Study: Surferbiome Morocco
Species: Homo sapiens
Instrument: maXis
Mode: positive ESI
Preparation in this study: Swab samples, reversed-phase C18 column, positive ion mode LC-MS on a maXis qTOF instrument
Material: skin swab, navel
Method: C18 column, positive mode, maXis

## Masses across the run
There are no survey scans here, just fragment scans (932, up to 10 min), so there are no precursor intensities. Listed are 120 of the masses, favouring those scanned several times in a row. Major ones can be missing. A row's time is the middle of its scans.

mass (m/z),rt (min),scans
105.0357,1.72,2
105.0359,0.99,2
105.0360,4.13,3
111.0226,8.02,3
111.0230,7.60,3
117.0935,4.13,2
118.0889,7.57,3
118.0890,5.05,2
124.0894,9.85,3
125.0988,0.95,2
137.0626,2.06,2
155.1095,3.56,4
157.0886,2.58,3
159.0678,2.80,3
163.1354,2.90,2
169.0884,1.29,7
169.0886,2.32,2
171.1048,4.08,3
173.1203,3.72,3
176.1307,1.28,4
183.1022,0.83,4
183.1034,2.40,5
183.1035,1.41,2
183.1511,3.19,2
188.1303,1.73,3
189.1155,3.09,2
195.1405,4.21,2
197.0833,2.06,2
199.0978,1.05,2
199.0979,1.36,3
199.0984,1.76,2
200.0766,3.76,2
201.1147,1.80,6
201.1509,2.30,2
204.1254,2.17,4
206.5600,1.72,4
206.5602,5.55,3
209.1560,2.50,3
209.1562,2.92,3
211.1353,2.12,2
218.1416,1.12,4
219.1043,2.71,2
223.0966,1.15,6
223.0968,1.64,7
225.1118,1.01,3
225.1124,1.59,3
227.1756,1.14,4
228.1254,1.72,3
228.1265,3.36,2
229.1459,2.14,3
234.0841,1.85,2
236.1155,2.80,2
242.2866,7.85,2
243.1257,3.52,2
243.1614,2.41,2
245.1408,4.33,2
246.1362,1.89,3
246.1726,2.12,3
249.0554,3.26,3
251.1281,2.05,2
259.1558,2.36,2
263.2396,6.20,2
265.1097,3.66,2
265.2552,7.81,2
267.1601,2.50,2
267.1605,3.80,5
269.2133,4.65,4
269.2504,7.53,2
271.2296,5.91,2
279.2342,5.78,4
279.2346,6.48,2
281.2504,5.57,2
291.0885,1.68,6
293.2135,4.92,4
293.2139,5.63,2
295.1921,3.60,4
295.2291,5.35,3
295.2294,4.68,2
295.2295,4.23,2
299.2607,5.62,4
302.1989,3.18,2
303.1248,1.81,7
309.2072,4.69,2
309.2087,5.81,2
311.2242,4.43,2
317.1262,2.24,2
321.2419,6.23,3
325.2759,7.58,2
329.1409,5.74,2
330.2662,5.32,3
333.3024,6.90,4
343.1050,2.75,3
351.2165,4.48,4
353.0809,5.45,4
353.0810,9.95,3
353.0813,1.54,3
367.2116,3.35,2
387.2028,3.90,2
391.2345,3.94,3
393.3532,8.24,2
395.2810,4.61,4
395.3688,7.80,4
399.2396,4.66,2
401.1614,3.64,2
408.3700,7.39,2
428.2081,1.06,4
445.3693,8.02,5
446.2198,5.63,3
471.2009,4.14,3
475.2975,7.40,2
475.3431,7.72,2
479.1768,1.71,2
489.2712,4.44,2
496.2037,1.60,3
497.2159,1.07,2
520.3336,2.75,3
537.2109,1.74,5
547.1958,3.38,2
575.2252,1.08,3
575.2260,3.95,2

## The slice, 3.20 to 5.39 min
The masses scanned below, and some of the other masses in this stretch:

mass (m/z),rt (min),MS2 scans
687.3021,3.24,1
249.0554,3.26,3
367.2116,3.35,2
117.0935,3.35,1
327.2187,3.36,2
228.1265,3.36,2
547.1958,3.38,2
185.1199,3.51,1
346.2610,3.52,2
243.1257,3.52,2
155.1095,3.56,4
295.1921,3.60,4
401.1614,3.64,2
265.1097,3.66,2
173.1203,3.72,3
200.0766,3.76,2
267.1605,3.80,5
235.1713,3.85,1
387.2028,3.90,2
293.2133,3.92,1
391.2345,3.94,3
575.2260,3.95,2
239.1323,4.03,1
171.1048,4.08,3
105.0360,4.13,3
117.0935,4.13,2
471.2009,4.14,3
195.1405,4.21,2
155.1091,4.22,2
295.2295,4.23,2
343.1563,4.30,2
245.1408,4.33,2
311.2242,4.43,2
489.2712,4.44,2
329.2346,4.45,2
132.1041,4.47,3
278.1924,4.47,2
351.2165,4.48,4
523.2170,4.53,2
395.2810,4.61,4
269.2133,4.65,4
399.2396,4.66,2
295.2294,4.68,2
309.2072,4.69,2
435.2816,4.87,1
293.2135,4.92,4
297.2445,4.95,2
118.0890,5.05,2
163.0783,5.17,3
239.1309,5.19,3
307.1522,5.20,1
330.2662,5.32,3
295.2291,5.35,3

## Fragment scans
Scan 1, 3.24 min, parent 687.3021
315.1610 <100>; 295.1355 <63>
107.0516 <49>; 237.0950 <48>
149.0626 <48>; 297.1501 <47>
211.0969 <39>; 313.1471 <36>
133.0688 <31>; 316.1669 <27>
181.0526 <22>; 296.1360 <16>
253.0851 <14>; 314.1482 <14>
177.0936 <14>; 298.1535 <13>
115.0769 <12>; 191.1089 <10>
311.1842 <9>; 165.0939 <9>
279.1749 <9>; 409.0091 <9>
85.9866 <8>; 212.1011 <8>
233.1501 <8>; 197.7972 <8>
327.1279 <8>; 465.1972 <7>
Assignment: Unassigned.

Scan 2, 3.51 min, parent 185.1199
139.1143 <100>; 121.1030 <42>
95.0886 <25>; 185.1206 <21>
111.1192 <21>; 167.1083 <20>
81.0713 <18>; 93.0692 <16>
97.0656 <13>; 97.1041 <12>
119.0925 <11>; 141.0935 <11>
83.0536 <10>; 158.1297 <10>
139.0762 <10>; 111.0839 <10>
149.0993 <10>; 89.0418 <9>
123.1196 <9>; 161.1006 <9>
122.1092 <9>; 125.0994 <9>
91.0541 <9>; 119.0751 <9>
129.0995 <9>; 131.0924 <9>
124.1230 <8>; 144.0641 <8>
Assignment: Ion formula C10H17O3+; adduct and structure open. Confidence 0.99.
Assigned peaks: 81.0713 C6H9+ | 91.0541 C7H7+ | 93.0692 C7H9+ (C3H8O3 lost) | 97.0656 C6H9O+ (C4H8O2 lost) | 111.1192 C8H15+ (C2H2O3 lost) | 121.1030 C9H13+ (CH2O2 + H2O lost) | 123.1196 C9H15+ (CH2O3 lost) | 139.0762 C8H11O2+ (C2H6O lost) | 139.1143 C9H15O+ (CH2O2 lost) | 141.0935 C8H13O2+ (C2H4O lost) | 167.1083 C10H15O2+ (H2O lost) | 185.1206 precursor

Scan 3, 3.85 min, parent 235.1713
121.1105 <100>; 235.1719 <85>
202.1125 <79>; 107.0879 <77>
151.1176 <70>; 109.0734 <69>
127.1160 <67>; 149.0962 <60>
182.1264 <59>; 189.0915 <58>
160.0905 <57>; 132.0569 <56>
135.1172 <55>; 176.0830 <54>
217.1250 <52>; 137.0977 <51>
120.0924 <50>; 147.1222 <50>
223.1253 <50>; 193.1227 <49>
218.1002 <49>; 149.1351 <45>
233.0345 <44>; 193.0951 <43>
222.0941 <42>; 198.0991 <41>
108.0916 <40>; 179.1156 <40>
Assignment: Tentative composition C15H23O2+. Much of the strong signal is not assigned to this ion.

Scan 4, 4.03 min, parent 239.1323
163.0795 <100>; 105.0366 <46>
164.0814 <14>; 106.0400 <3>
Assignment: Ranked ion formulas (unconfirmed): C10H23O4S+, score 0.14.

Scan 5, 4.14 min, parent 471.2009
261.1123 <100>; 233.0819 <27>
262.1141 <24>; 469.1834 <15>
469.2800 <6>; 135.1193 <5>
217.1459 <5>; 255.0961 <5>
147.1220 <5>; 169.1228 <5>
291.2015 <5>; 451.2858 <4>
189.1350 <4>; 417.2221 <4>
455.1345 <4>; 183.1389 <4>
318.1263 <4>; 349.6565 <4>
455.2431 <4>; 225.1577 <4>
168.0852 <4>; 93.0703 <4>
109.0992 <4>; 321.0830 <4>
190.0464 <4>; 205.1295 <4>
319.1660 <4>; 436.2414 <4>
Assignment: C24H32NaO8+; most likely C24H32O8 as [M+Na]+. No structure assigned. A better scan would help confirm this. Confidence 0.77.
Assigned peaks: 135.1193 C10H15+ | 217.1459 C11H21O4+

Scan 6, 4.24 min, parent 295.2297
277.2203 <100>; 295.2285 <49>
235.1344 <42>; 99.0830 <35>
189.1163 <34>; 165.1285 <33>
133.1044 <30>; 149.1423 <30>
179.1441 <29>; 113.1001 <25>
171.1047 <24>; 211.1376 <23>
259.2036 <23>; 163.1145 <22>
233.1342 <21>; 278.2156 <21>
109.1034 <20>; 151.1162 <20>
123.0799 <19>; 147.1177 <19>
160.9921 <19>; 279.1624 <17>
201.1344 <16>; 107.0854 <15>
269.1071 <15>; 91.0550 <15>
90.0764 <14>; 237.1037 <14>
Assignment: Ion formula C18H31O3+; adduct and structure open. Much of the strong signal is not assigned to this ion.

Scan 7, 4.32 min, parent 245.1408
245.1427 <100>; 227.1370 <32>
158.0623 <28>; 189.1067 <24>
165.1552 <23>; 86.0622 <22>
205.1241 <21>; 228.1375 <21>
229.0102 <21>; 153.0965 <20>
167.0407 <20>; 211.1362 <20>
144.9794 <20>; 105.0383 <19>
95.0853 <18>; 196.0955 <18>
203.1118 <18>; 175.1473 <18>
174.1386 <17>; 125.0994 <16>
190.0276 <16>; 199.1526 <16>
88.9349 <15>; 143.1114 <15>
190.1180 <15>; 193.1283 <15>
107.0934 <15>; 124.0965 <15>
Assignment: Tentative composition C12H21O5+. Possibly formed in the source. Much of the strong signal is not assigned to this ion.

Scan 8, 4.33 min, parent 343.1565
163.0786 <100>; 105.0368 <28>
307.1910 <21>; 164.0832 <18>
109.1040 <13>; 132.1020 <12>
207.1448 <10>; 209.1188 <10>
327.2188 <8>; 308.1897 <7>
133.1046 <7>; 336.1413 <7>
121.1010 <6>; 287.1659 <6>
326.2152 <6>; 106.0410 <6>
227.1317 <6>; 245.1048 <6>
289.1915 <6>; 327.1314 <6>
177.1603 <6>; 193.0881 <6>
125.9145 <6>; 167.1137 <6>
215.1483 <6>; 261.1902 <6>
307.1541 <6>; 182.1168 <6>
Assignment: Ion formula C20H23O5+; adduct and structure open. Much of the strong signal is not assigned to this ion.

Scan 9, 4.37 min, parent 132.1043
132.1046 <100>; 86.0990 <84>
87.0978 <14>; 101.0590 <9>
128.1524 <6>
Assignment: Ion formula C6H14NO2+; adduct and structure open. A better scan would help confirm this.

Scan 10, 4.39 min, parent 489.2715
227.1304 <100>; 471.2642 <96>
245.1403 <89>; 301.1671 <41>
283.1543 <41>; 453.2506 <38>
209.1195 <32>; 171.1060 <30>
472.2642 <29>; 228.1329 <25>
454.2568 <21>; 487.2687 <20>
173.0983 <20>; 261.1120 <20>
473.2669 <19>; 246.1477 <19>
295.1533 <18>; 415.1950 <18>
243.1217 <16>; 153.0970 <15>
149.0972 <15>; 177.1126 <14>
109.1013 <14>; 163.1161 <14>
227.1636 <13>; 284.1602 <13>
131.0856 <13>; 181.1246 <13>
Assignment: Tentative composition C24H41O10+. A better scan would help confirm this. Confidence 0.72.
Assigned peaks: 109.1013 C8H13+ | 131.0856 C10H11+ | 149.0972 C10H13O+ | 173.0983 C12H13O+ | 177.1126 C8H17O4+ | 181.1246 C11H17O2+ | 209.1195 C12H17O3+ | 227.1304 C12H19O4+ | 245.1403 C12H21O5+ | 261.1120 C15H17O4+ | 283.1543 C15H23O5+ | 301.1671 C15H25O6+ | 453.2506 C24H37O8+ (2 H2O lost) | 471.2642 C24H39O9+ (H2O lost)

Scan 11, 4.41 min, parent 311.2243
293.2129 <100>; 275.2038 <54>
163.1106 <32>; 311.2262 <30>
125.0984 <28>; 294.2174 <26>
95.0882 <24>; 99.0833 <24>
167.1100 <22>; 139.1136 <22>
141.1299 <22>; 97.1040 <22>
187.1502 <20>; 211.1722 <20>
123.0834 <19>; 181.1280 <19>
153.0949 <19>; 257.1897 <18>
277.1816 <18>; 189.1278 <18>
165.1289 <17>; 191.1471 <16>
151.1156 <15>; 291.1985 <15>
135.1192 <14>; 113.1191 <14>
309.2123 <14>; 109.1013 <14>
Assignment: Ion formula C18H31O4+; adduct and structure open.

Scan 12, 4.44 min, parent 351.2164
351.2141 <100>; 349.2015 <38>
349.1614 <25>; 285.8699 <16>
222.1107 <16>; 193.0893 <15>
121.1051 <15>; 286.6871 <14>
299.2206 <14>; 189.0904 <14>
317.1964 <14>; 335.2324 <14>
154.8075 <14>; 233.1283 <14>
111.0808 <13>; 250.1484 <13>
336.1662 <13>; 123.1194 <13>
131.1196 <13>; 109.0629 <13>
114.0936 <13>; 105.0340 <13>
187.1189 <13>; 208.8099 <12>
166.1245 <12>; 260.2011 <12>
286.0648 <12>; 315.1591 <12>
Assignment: Tentative composition C18H32NaO5+. Another ion of the same compound would help confirm this.

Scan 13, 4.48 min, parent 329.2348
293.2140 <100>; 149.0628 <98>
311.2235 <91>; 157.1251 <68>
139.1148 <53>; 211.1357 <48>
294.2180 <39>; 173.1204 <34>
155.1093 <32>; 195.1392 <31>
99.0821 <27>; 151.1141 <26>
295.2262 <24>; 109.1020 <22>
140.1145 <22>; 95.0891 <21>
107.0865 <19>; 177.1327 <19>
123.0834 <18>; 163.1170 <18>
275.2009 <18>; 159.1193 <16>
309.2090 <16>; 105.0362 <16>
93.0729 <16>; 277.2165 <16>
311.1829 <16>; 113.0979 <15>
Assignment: C18H33O5+; most likely C18H32O5 as [M+H]+. No structure assigned. Confidence 0.80.
Assigned peaks: 99.0821 C6H11O+ | 107.0865 C8H11+ | 109.1020 C8H13+ | 113.0979 C7H13O+ | 151.1141 C10H15O+ | 155.1093 C9H15O2+ | 157.1251 C9H17O2+ | 159.1193 C12H15+ | 173.1204 C9H17O3+ | 195.1392 C12H19O2+ | 211.1357 C12H19O3+ | 275.2009 C18H27O2+ (3 H2O lost) | 293.2140 C18H29O3+ (2 H2O lost) | 311.2235 C18H31O4+ (H2O lost)

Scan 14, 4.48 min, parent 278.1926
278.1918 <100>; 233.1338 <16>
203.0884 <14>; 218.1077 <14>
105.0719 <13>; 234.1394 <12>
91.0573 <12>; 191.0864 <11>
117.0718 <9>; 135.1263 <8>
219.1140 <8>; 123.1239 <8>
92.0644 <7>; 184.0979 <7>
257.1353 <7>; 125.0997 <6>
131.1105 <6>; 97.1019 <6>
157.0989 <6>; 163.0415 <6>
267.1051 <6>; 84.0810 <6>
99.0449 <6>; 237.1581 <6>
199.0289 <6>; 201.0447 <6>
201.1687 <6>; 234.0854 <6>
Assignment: Tentative composition C20H24N+.

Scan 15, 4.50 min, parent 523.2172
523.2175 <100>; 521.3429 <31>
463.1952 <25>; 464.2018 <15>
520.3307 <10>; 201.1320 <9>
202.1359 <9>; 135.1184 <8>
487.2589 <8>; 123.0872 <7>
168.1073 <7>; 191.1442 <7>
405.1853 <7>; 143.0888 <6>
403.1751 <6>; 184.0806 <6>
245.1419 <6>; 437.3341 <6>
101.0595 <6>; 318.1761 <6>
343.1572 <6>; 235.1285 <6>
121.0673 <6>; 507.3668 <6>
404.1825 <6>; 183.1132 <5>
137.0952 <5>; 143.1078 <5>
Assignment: Mass differences fit C2H4O2 to 463.1952, C6H12O6 to 343.1572. Low-mass fragments fit 135.1184 C10H15+.

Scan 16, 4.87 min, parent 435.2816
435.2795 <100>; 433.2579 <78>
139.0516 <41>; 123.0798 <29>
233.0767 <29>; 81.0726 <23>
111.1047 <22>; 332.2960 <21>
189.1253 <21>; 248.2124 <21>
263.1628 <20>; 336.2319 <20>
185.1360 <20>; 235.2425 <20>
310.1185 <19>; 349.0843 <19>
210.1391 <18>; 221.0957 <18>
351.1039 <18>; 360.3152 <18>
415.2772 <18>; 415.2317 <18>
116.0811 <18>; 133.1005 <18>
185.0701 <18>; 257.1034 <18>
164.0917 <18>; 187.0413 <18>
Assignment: Mass differences fit HF to 415.2772.

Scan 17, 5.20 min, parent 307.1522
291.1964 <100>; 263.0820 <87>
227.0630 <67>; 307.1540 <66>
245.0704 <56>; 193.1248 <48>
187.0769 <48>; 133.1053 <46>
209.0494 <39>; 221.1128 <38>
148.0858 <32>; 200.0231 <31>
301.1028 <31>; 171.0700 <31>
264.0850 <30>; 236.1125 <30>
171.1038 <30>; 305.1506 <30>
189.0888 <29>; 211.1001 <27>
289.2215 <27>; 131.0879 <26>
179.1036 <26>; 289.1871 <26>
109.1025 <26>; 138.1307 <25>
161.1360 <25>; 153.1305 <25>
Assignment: Tentative composition C15H24NaO5+. This spectrum alone may not be enough to confirm it. Much of the strong signal is not assigned to this ion.

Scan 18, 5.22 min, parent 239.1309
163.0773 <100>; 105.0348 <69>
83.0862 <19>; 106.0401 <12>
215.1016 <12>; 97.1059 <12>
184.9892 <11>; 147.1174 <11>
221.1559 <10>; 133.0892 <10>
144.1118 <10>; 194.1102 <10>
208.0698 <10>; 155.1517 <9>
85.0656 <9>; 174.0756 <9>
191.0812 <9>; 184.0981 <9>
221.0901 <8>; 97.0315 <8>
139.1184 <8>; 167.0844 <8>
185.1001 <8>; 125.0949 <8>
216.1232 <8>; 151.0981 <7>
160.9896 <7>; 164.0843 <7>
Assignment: C13H19O4+; most likely C13H18O4 as [M+H]+. No structure assigned. Confidence 0.93. Class: Benzene and substituted derivatives. A better scan would help confirm this.
Assigned peaks: 83.0862 C6H11+ | 85.0656 C5H9O+ | 105.0348 C7H5O+ | 147.1174 C11H15+ (C2H4O4 lost) | 151.0981 C6H15O4+ (C7H4 lost) | 163.0773 C10H11O2+ (C3H8O2 lost)

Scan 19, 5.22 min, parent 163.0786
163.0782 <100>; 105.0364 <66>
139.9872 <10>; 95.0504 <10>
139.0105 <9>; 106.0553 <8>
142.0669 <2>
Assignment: Ranked ion formulas (unconfirmed): C7H15O2S+, score 0.23.

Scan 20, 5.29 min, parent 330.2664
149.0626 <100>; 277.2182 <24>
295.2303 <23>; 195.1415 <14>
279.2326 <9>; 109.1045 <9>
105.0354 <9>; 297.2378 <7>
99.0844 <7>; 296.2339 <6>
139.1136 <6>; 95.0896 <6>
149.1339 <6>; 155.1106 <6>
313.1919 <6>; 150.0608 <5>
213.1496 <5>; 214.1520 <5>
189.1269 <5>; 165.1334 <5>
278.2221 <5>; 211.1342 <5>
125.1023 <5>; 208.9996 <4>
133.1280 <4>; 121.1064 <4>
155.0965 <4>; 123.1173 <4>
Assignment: Tentative composition C18H36NO4+. Confidence 0.81.
Assigned peaks: 105.0354 C7H5O+ | 139.1136 C9H15O+ | 149.0626 C9H9O2+ | 149.1339 C11H17+ | 213.1496 C12H21O3+ | 277.2182 C18H29O2+ (2 H2O + NH3 lost) | 295.2303 C18H31O3+ (H2O + NH3 lost)

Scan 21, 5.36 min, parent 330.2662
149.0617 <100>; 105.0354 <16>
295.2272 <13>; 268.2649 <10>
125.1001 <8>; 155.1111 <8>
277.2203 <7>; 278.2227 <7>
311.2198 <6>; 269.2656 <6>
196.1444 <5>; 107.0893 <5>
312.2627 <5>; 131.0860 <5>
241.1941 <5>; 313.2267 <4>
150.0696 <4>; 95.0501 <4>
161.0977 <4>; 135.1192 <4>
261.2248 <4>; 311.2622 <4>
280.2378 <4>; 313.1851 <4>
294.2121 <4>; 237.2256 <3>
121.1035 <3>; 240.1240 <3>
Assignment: Tentative composition C18H36NO4+. Confidence 0.78.
Assigned peaks: 95.0501 C6H7O+ | 105.0354 C7H5O+ | 131.0860 C10H11+ | 149.0617 C9H9O2+ | 161.0977 C11H13O+ | 268.2649 C17H34NO+ (CH2O3 lost) | 277.2203 C18H29O2+ (2 H2O + NH3 lost) | 295.2272 C18H31O3+ (H2O + NH3 lost)

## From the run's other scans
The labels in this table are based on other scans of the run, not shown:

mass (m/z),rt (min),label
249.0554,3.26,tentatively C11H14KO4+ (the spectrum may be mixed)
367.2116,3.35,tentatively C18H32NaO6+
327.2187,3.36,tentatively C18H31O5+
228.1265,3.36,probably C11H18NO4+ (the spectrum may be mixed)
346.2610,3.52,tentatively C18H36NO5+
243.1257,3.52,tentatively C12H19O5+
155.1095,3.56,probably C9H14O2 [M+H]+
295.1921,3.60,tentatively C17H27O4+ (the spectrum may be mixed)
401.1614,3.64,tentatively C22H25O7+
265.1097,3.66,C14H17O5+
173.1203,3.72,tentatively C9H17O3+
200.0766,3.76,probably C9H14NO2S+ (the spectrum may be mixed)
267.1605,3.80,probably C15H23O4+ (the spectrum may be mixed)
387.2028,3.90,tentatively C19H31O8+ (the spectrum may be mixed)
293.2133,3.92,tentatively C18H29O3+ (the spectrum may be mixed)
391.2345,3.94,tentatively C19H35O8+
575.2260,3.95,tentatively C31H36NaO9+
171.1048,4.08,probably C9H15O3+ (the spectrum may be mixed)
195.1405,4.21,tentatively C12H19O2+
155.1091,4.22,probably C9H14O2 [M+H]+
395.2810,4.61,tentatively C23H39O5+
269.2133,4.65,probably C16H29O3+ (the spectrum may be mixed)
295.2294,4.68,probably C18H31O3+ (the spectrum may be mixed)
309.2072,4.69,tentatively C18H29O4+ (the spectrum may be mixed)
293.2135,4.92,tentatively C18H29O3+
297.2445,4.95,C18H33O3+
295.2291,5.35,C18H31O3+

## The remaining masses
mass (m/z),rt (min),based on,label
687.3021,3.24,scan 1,no label
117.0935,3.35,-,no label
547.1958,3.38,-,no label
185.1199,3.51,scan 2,C10H17O3+
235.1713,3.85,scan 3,tentatively C15H23O2+ (the spectrum may be mixed)
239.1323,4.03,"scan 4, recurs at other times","no label (perhaps background, or a peak's tail)"
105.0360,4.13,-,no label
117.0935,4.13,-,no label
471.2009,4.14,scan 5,probably C24H32O8 [M+Na]+
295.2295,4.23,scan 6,probably C18H31O3+ (the spectrum may be mixed)
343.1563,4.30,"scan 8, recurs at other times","probably C20H23O5+ (the spectrum may be mixed) (perhaps background, or a peak's tail)"
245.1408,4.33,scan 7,tentatively C12H21O5+ (the spectrum may be mixed)
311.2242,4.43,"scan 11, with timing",probably [M+H-H2O]+ of the molecule that gives 329.2346 (C18H32O5)
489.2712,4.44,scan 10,tentatively C24H41O10+
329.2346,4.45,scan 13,probably C18H32O5 [M+H]+
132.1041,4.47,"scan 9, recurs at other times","probably C6H14NO2+ (perhaps background, or a peak's tail)"
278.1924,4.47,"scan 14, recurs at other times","tentatively C20H24N+ (perhaps background, or a peak's tail)"
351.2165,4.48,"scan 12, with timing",probably [M+Na]+ of the molecule that gives 329.2346 (C18H32O5)
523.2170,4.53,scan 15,no label
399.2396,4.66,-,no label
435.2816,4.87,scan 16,no label
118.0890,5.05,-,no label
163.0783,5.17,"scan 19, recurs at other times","no label (perhaps background, or a peak's tail)"
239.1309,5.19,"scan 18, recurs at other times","probably C13H18O4 [M+H]+ (perhaps background, or a peak's tail)"
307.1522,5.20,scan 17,tentatively C15H24NaO5+ (the spectrum may be mixed)
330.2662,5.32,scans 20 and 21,tentatively C18H36NO4+

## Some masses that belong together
- At 4.45 min, 3 masses probably come from one molecule, C18H32O5: 329.2346 [M+H]+, 351.2165 [M+Na]+ and 311.2242 [M+H-H2O]+.